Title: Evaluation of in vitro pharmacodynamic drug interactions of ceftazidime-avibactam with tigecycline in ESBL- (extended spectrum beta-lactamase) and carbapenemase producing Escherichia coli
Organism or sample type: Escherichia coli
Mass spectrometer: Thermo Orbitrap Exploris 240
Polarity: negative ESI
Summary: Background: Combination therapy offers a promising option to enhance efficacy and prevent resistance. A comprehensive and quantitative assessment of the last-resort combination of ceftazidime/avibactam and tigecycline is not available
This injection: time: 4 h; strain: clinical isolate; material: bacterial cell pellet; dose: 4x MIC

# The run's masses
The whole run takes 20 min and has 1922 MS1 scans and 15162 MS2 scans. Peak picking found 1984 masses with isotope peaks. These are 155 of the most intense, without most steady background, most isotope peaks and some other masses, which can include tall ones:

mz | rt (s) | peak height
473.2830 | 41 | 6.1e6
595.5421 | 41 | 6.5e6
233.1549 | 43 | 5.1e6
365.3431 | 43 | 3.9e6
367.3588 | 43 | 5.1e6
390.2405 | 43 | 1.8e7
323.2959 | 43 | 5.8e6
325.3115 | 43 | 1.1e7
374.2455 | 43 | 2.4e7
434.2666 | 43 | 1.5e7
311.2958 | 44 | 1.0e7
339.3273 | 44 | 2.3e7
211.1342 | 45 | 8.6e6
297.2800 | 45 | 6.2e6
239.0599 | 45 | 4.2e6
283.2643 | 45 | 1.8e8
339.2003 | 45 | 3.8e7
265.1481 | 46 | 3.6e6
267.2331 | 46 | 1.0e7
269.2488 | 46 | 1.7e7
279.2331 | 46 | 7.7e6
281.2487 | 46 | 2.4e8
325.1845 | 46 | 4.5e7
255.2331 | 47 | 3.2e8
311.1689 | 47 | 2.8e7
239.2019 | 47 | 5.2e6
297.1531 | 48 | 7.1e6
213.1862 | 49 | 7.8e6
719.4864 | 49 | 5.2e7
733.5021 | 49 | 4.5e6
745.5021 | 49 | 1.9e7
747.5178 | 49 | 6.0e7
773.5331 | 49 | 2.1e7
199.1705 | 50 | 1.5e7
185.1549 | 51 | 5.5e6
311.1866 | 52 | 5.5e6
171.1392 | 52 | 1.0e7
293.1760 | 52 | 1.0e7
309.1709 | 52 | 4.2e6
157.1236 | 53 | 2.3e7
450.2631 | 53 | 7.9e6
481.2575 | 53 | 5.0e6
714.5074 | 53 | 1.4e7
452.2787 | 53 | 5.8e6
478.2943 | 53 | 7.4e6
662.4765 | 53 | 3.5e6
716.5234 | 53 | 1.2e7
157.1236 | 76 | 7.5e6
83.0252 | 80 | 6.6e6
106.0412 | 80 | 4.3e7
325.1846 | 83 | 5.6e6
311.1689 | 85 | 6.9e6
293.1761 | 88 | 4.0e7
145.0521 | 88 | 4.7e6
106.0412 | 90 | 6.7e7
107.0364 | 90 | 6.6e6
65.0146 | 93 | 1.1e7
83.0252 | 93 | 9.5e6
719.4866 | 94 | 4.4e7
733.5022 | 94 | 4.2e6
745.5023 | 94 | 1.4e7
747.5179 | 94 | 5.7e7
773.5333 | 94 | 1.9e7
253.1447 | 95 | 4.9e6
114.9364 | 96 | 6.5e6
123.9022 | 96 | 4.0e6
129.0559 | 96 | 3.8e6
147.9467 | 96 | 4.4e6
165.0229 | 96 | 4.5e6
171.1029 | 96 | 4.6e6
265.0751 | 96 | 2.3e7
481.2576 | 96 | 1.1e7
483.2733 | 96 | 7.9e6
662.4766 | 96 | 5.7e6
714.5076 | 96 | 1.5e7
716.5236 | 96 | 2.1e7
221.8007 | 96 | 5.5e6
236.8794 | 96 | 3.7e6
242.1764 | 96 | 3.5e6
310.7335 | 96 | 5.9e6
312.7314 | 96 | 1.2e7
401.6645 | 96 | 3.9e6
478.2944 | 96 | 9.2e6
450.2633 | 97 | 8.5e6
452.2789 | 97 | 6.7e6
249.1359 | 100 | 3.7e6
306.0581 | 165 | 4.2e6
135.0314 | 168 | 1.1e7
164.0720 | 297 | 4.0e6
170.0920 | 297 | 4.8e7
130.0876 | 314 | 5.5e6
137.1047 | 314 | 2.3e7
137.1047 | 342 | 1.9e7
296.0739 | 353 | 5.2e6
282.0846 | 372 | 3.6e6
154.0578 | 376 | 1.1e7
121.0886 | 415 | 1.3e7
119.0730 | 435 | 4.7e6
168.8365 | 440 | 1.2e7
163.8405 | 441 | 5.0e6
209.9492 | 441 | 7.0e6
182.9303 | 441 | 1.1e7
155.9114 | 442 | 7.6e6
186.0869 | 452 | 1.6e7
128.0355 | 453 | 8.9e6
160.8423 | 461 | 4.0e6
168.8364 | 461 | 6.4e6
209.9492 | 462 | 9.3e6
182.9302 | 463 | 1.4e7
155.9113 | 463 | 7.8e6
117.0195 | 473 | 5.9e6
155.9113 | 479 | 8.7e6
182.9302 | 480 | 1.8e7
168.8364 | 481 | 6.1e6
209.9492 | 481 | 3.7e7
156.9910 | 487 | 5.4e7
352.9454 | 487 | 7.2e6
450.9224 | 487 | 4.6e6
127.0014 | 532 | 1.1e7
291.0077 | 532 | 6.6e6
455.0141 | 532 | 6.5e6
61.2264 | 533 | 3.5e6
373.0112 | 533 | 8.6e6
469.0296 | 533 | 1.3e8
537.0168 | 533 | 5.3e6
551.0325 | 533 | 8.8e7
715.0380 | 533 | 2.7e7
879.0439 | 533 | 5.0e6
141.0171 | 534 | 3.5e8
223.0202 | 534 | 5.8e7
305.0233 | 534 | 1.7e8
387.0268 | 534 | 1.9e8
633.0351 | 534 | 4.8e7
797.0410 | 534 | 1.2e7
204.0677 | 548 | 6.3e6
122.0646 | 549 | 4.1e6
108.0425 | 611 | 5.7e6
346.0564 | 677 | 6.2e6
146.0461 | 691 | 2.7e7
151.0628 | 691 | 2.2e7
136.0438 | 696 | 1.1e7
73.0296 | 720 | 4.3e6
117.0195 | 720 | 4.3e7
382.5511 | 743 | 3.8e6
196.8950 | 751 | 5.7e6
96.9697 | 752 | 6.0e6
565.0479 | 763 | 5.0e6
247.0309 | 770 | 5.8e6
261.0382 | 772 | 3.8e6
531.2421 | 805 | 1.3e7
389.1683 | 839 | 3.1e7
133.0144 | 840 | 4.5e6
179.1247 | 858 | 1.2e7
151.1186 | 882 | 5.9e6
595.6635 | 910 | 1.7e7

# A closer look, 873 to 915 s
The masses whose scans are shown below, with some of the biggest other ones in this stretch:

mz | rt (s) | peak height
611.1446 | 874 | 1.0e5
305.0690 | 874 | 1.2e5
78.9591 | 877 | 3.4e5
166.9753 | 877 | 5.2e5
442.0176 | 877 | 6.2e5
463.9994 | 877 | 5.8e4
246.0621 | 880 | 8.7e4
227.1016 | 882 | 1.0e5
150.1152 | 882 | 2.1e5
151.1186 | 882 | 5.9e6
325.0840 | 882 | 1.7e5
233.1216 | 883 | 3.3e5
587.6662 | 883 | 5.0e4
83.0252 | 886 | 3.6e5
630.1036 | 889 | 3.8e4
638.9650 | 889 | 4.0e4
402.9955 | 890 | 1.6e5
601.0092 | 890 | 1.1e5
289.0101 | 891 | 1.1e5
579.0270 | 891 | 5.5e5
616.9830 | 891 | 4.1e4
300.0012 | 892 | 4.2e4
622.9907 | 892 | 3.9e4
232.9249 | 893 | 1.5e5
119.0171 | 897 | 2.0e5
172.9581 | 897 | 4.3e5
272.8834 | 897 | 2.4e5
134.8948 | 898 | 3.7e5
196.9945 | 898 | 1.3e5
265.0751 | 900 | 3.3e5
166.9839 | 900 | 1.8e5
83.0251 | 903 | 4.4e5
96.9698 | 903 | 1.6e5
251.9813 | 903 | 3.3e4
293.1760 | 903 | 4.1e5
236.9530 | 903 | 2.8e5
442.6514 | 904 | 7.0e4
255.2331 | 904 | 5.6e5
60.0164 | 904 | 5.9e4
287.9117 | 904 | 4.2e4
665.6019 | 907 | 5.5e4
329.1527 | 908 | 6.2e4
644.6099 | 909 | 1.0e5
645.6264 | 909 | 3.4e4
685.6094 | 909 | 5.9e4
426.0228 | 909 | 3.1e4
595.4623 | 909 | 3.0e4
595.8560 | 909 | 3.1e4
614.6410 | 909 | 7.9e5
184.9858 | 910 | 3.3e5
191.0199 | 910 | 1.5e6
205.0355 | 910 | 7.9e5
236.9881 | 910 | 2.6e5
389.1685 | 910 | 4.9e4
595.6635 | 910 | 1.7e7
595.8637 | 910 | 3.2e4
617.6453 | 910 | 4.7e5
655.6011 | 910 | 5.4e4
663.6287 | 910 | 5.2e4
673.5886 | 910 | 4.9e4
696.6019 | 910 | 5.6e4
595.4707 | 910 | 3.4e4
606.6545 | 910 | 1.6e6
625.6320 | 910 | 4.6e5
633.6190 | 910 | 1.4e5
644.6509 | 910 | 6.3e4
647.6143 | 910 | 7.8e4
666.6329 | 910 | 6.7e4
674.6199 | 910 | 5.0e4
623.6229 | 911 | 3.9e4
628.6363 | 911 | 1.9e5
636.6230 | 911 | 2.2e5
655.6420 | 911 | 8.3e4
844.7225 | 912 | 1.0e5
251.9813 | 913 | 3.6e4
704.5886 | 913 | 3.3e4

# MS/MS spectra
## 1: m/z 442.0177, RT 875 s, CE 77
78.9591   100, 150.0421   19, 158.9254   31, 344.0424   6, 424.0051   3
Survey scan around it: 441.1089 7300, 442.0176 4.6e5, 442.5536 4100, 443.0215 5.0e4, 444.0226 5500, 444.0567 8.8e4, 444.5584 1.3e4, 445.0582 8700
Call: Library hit: Guanosine diphosphate; C10H15N5O11P2; [M-H]-; Nc1nc(=O)c2ncn(C3OC(COP(=O)(O)OP(=O)(O)O)C(O)C3O)c2[nH]1.
Fragment ions:
m/z 78.9591 O3P- metaphosphate
m/z 150.0421 C5H4N5O-

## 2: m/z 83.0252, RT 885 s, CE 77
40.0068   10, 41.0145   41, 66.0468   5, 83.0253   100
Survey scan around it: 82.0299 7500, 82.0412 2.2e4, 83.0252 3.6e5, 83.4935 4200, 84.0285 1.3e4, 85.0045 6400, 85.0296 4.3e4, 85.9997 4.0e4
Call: Composition C3H3N2O-; not identified further.
Ranked candidates for C3H4N2O [M-H]-:
1,3-Dihydroimidazol-2-one, O=c1[nH]cc[nH]1: 0.28
4H-1,3-oxazol-5-imine, N=C1CN=CO1: 0.05
Cyanoacetamide, N#CCC(N)=O: 0.05
other: 0.62

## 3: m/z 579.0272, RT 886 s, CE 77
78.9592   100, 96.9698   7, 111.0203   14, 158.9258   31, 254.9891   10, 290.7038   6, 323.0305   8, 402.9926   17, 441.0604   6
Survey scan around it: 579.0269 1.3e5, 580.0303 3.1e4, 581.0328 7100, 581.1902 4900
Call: [M-H]-, C15H22N2O18P2, OC1C(OP(=O)(O)OP(=O)(O)OCC2OC(n3ccc(O)nc3=O)C(O)C2O)OC(C(=O)O)C(O)C1O, Uridine 5'-diphosphoglucuronic acid [level 2] Regioisomers cannot be ruled out by MS2.
Fragment ions:
m/z 78.9592 O3P-
m/z 96.9698 H2O4P-
m/z 111.0203 C4H3N2O2-
m/z 323.0305 C7H17O10P2-
m/z 402.9926 C10H12O15P- loss of C5H9N2O3P

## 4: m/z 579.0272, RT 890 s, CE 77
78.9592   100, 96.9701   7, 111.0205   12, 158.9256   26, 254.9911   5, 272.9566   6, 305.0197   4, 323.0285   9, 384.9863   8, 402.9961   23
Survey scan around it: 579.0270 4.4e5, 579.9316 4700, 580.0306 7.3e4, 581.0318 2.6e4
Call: [M-H]- of Uridine 5'-diphosphoglucuronic acid (C15H22N2O18P2); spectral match. O1C(COP(=O)(O)OP(=O)(O)OC2OC(C(=O)O)C(O)C(O)C2O)C(O)C(O)C1n1ccc(O)nc1=O A positional isomer or stereoisomer could give the same spectrum. Belongs to Nucleosides, nucleotides, and analogues / Pyrimidine nucleotides.
Fragment ions:
m/z 78.9592 O3P-
m/z 96.9701 H2O4P-
m/z 111.0205 C4H3N2O2-
m/z 254.9911 C6H8O9P-
m/z 305.0197 C7H15O9P2-
m/z 323.0285 C9H12N2O9P-
m/z 402.9961 C9H13N2O12P2- loss of C6H8O6

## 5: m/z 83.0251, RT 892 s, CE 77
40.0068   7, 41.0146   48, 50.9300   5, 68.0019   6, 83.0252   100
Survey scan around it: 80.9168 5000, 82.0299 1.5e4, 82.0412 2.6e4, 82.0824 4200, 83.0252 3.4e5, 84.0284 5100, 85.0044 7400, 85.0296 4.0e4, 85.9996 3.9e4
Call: C3H3N2O-; most likely C3H4N2O as [M-H]-. No structure assigned.
Ranked candidates for C3H4N2O [M-H]-:
N-cyanoacetamide, CC(=O)NC#N: 0.43
other: 0.57
Fragment ions:
m/z 68.0019 C2N2O-•
m/z 83.0252 C3H3N2O- precursor

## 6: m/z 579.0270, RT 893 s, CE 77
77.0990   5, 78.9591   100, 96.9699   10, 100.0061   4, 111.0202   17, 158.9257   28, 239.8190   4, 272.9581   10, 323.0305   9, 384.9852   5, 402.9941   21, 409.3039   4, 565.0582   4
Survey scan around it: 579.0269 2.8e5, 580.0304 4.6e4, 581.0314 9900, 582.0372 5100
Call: Level 3: C15H22N2O18P2 | [M-H]- | Uridine 5'-diphosphoglucuronic acid or isomer | O=C(O)C1OC(OP(=O)(O)OP(=O)(O)OCC2OC(n3ccc(O)nc3=O)C(O)C2O)C(O)C(O)C1O.
Fragment ions:
m/z 78.9591 O3P-
m/z 96.9699 H2O4P-
m/z 111.0202 C4H3N2O2-
m/z 323.0305 C7H17O10P2-
m/z 402.9941 C9H13N2O12P2- loss of C6H8O6

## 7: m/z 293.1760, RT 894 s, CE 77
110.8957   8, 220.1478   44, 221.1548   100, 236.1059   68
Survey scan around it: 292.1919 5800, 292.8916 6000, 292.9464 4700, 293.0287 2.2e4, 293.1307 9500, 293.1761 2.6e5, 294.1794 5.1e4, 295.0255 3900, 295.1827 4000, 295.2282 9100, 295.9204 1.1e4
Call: C17H25O4-; most likely C17H26O4 as [M-H]-. No structure assigned.
Ranked candidates for C17H26O4 [M-H]-:
CC(C)(C)C1=CC(O)(CCC(=O)O)C=C(C(C)(C)C)C1=O: 0.36
CCOC(=O)C1=CC(O)(C(C)(C)C)C(=O)C(C(C)(C)C)=C1: 0.04
(3,5-ditert-butyl-4-hydroxyphenyl) 3-hydroxypropanoate, CC(C)(C)c1cc(OC(=O)CCO)cc(C(C)(C)C)c1O: 0.04
other: 0.56
Fragment ions:
m/z 220.1478 C14H20O2-•
m/z 221.1548 C14H21O2- loss of C3H4O2
m/z 236.1059 C13H16O4-•

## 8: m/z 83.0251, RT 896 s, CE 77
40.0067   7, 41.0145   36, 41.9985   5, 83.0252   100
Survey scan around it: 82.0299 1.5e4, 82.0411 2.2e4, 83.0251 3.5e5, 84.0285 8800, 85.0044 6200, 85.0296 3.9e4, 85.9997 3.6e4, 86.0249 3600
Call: C3H3N2O-; most likely C3H4N2O as [M-H]-. No structure assigned.
Ranked candidates for C3H4N2O [M-H]-:
N-cyanoacetamide, CC(=O)NC#N: 0.32
other: 0.68
Fragment ions:
m/z 41.9985 CNO- loss of C2H3N
m/z 83.0252 C3H3N2O- precursor

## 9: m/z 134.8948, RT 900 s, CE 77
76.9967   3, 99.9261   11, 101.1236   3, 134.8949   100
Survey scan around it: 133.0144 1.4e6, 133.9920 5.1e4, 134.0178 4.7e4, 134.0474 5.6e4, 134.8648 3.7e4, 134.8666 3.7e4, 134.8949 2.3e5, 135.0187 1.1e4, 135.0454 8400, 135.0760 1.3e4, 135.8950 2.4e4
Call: Reads as inorganic or metal-containing ion. This scan alone may not settle the call.

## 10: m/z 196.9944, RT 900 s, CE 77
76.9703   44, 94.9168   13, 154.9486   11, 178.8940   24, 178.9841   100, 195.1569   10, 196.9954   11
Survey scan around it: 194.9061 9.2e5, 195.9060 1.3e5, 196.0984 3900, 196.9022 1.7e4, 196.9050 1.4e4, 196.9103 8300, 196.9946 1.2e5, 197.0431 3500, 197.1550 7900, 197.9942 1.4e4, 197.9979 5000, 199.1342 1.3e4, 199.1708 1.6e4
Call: Reads as inorganic or metal-containing ion.

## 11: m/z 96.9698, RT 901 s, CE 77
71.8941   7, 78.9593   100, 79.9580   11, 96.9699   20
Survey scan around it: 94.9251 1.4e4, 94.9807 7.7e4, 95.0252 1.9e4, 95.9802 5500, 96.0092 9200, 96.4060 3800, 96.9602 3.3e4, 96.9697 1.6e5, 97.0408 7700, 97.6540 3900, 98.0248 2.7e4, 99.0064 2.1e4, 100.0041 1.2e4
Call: Tentative composition CH2ClO3-. This scan alone may not settle the call.
Ranked candidates for CH3ClO3 [M-H]-:
chloromethanetriol, OC(O)(O)Cl: 0.26
other: 0.74
Fragment ions:
m/z 78.9593 CClO2- loss of H2O
m/z 96.9699 CH2ClO3- precursor

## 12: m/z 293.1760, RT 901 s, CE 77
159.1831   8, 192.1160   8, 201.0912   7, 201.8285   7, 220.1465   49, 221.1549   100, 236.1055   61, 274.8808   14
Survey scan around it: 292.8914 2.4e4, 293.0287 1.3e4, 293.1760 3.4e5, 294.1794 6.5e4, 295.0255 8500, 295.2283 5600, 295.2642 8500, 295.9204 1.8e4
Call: Level 4: C17H25O4-.
Fragment ions:
m/z 220.1465 C14H20O2-•
m/z 221.1549 C14H21O2- loss of C3H4O2
m/z 236.1055 C13H16O4-•

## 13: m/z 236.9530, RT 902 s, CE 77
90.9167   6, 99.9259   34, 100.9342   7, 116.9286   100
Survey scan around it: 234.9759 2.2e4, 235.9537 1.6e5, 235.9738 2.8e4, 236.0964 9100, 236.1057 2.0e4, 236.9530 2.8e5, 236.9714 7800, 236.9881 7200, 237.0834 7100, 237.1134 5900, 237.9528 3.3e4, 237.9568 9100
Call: Reads as inorganic or metal-containing ion. This scan alone may not settle the call.

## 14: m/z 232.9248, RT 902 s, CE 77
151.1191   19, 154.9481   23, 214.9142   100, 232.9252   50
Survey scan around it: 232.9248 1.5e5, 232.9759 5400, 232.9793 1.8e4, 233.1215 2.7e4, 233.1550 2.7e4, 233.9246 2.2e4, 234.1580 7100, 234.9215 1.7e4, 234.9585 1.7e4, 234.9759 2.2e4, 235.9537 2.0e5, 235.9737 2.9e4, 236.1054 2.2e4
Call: Reads as inorganic or metal-containing ion.

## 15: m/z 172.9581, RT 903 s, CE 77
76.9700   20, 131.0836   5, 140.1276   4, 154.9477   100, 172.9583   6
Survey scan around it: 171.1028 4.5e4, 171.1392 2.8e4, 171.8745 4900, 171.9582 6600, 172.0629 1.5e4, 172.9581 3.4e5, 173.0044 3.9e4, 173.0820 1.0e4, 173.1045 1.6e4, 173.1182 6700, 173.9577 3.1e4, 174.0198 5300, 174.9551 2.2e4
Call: Tentative composition C2H5O5S2-. This scan alone may not settle the call.
Fragment ions:
m/z 76.9700 CHO2S- loss of CH4O3S
m/z 154.9477 C2H3O4S2- loss of H2O
m/z 172.9583 C2H5O5S2- precursor

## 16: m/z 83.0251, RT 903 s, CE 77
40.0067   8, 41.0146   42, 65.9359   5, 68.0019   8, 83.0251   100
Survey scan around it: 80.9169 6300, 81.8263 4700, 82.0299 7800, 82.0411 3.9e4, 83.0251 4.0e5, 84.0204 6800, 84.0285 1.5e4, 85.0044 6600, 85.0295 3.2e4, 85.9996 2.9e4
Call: C3H3N2O-; most likely C3H4N2O as [M-H]-. No structure assigned.
Ranked candidates for C3H4N2O [M-H]-:
N-cyanoacetamide, CC(=O)NC#N: 0.43
other: 0.57
Fragment ions:
m/z 68.0019 C2N2O-•
m/z 83.0251 C3H3N2O- precursor

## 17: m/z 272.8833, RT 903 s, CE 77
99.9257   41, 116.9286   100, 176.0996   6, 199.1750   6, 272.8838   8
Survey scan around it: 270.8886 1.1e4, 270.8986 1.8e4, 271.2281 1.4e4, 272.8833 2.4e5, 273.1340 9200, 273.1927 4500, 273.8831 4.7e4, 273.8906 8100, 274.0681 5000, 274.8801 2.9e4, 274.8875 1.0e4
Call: Reads as inorganic or metal-containing ion.

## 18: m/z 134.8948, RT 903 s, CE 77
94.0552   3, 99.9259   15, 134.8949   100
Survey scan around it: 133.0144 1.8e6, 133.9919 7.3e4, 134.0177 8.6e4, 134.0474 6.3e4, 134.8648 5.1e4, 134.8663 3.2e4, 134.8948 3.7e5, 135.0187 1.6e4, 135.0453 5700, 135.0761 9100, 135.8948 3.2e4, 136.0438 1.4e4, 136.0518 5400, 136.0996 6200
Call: Reads as inorganic or metal-containing ion. This scan alone may not settle the call.

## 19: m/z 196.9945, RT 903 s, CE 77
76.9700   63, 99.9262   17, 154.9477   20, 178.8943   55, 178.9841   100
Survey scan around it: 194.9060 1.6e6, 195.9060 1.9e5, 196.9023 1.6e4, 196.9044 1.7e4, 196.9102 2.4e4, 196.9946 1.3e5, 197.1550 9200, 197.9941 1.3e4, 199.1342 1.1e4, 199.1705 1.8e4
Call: Reads as inorganic or metal-containing ion.

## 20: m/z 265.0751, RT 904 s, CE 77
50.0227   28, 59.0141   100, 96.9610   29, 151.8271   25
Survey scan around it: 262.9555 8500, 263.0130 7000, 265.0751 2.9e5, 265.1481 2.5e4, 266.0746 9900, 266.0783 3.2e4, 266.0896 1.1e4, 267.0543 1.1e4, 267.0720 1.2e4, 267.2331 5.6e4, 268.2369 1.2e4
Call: Tentative composition C10H17O6S-.
Fragment ions:
m/z 59.0141 C2H3O2-
m/z 96.9610 HO4S- loss of C10H16O2

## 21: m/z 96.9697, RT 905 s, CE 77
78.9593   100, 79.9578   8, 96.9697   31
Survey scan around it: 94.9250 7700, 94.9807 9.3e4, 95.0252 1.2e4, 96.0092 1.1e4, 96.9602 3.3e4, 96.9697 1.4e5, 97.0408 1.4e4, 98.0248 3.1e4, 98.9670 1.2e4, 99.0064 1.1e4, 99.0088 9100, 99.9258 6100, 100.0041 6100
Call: Tentative composition CH2ClO3-. This scan alone may not settle the call.
Ranked candidates for CH3ClO3 [M-H]-:
chloromethanetriol, OC(O)(O)Cl: 0.22
other: 0.78
Fragment ions:
m/z 78.9593 CClO2- loss of H2O
m/z 96.9697 CH2ClO3- precursor

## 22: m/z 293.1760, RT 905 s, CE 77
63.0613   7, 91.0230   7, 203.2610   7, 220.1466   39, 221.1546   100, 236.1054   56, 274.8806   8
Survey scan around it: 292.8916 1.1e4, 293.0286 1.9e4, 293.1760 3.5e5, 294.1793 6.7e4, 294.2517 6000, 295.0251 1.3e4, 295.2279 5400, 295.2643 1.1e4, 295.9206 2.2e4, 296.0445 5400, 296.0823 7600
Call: The ion is best explained as C17H25O4-.
Fragment ions:
m/z 220.1466 C14H20O2-•
m/z 221.1546 C14H21O2- loss of C3H4O2
m/z 236.1054 C13H16O4-•

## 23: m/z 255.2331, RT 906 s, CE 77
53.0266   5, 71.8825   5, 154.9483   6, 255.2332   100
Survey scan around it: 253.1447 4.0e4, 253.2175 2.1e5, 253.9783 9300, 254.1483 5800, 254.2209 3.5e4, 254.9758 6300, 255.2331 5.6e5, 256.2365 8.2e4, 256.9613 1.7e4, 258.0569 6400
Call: Composition C16H31O2-; not identified further.

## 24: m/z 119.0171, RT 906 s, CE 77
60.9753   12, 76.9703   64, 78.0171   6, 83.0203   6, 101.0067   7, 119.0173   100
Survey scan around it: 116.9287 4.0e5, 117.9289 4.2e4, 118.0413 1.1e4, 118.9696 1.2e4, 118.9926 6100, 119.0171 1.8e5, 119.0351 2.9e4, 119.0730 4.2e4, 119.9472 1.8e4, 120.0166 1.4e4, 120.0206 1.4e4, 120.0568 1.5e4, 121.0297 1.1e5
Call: Tentative composition C4H7O2S-. Likely class: Sulfonyls.
Fragment ions:
m/z 60.9753 CHOS- loss of C3H6O
m/z 76.9703 CHO2S- loss of C3H6
m/z 101.0067 C4H5OS- loss of H2O
m/z 119.0173 C4H7O2S- precursor

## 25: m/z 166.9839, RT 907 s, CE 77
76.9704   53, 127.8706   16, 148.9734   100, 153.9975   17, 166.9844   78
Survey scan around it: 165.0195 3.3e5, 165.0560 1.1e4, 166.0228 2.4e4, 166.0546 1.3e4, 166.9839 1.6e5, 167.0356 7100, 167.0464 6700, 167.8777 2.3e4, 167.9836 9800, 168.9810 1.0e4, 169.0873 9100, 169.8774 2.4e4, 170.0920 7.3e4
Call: Reads as inorganic or metal-containing ion.

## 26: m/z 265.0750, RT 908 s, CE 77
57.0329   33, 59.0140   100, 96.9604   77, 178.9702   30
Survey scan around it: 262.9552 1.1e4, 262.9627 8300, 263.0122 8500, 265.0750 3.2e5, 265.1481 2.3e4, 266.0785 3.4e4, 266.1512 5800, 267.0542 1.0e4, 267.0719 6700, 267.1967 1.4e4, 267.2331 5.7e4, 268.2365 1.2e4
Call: C10H17O6S-; most likely C10H18O6S as [M-H]-. No structure assigned. This scan alone may not settle the call.
Fragment ions:
m/z 59.0140 C2H3O2-
m/z 96.9604 HO4S- loss of C10H16O2

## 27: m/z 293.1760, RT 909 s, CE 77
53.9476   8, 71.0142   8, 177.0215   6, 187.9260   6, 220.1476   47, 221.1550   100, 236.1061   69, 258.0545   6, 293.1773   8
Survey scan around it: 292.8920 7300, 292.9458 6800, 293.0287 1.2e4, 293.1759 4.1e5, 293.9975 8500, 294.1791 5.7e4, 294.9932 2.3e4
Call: Composition C17H25O4-; not identified further.
Fragment ions:
m/z 71.0142 C3H3O2-
m/z 220.1476 C14H20O2-•
m/z 221.1550 C14H21O2- loss of C3H4O2
m/z 236.1061 C13H16O4-•
m/z 293.1773 C17H25O4- precursor

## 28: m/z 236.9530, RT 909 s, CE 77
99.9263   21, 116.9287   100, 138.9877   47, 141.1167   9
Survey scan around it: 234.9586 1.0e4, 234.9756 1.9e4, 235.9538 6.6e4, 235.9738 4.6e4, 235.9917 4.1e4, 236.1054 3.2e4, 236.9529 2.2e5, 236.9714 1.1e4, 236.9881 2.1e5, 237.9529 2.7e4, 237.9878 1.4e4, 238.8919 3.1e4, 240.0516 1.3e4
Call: Reads as inorganic or metal-containing ion. The spectrum may be mixed.

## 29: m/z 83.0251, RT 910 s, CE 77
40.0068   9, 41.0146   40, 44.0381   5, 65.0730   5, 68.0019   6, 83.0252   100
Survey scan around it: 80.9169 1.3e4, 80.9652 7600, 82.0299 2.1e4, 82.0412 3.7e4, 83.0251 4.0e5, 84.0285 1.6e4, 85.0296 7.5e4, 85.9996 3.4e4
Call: C3H3N2O-; most likely C3H4N2O as [M-H]-. No structure assigned.
Ranked candidates for C3H4N2O [M-H]-:
N-cyanoacetamide, CC(=O)NC#N: 0.43
other: 0.57
Fragment ions:
m/z 68.0019 C2N2O-•
m/z 83.0252 C3H3N2O- precursor

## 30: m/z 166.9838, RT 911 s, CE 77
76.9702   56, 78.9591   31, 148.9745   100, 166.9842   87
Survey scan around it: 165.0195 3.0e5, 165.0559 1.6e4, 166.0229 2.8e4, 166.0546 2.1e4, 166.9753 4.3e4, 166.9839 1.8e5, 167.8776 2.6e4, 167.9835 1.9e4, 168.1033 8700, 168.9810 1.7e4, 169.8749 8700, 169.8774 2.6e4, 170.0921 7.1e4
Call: Tentative composition C4H7O3S2-. This scan alone may not settle the call.
Ranked candidates for C4H8O3S2 [M-H]-:
2,3-bis(sulfanyl)oxolane-2,4-diol, OC1COC(O)(S)C1S: 0.06
CSS(=O)(=O)C=CCO (in silico): 0.05
other: 0.89
Fragment ions:
m/z 76.9702 CHO2S- loss of C3H6OS
m/z 148.9745 C4H5O2S2- loss of H2O
m/z 166.9842 C4H7O3S2- precursor

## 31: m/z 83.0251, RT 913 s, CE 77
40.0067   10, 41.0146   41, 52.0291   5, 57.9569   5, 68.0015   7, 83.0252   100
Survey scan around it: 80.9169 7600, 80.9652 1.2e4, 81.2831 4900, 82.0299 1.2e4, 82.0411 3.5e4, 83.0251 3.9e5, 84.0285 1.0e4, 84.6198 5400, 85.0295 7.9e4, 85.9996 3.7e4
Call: C3H3N2O-; most likely C3H4N2O as [M-H]-. No structure assigned.
Ranked candidates for C3H4N2O [M-H]-:
N-cyanoacetamide, CC(=O)NC#N: 0.43
other: 0.57
Fragment ions:
m/z 68.0015 C2N2O-•
m/z 83.0252 C3H3N2O- precursor

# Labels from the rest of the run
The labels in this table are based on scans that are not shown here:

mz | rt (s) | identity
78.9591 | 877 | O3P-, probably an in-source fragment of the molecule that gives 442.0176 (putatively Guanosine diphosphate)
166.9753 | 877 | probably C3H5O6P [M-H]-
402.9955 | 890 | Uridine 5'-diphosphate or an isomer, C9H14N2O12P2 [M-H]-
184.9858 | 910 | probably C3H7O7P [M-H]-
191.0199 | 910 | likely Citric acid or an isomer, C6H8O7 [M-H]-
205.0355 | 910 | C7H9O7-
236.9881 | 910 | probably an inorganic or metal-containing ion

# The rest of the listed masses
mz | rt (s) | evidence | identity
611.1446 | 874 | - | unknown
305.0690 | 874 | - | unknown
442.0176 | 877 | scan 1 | putatively Guanosine diphosphate, C10H15N5O11P2 [M-H]-
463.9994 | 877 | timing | probably [M+Na-2H]- of the molecule that gives 442.0176 (putatively Guanosine diphosphate)
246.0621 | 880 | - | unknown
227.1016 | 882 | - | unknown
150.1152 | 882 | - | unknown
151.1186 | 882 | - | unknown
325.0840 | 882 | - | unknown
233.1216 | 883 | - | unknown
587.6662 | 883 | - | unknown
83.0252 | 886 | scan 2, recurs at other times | C3H3N2O- (perhaps background, or a peak's tail)
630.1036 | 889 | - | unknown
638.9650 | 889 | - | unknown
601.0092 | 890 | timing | probably [M+Na-2H]- of the molecule that gives 579.0270 (putatively Uridine 5'-diphosphoglucuronic acid or an isomer)
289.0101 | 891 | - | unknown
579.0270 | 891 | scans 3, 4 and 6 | putatively Uridine 5'-diphosphoglucuronic acid or an isomer, C15H22N2O18P2 [M-H]-
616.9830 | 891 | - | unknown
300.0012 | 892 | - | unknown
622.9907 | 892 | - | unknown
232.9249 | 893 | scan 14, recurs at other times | probably an inorganic or metal-containing ion (perhaps background, or a peak's tail)
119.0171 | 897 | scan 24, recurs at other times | tentatively C4H7O2S- (perhaps background, or a peak's tail)
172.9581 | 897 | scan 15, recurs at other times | tentatively C2H5O5S2- (perhaps background, or a peak's tail)
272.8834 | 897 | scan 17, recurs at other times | probably an inorganic or metal-containing ion (perhaps background, or a peak's tail)
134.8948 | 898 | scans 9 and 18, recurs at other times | probably an inorganic or metal-containing ion (perhaps background, or a peak's tail)
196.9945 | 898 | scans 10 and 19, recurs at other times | probably an inorganic or metal-containing ion (perhaps background, or a peak's tail)
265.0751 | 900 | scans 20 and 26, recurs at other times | probably C10H18O6S [M-H]- (perhaps background, or a peak's tail)
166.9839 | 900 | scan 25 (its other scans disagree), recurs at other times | probably an inorganic or metal-containing ion (perhaps background, or a peak's tail)
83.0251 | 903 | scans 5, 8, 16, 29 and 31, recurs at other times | probably C3H4N2O [M-H]- (perhaps background, or a peak's tail)
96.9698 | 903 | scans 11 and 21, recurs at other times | tentatively CH2ClO3- (perhaps background, or a peak's tail)
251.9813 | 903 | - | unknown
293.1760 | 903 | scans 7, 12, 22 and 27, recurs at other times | probably C17H26O4 [M-H]- (perhaps background, or a peak's tail)
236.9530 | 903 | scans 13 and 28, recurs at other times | probably an inorganic or metal-containing ion (perhaps background, or a peak's tail)
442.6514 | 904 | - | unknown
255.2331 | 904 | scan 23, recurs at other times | probably C16H31O2- (perhaps background, or a peak's tail)
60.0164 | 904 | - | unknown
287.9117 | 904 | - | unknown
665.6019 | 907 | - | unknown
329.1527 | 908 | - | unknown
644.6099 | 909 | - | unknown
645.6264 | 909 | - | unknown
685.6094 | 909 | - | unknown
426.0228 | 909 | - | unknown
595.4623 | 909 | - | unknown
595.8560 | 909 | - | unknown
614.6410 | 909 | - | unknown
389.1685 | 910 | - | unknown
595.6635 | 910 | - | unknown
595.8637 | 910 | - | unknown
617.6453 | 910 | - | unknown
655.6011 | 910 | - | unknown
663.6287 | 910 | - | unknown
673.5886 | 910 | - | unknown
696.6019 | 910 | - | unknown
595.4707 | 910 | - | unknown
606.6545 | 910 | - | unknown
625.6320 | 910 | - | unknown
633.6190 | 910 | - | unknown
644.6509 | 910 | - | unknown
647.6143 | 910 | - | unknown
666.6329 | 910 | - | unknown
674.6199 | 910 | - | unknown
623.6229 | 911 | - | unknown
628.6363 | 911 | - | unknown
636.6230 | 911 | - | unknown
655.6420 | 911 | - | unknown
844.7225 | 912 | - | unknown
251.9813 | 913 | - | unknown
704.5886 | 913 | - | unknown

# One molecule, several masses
- At 877 s, 3 masses probably come from one molecule, putatively Guanosine diphosphate (C10H15N5O11P2): 442.0176 [M-H]-, 463.9994 [M+Na-2H]- and 78.9591 fragment.
- At 891 s, 2 masses probably come from one molecule, putatively Uridine 5'-diphosphoglucuronic acid or an isomer (C15H22N2O18P2): 579.0270 [M-H]- and 601.0092 [M+Na-2H]-.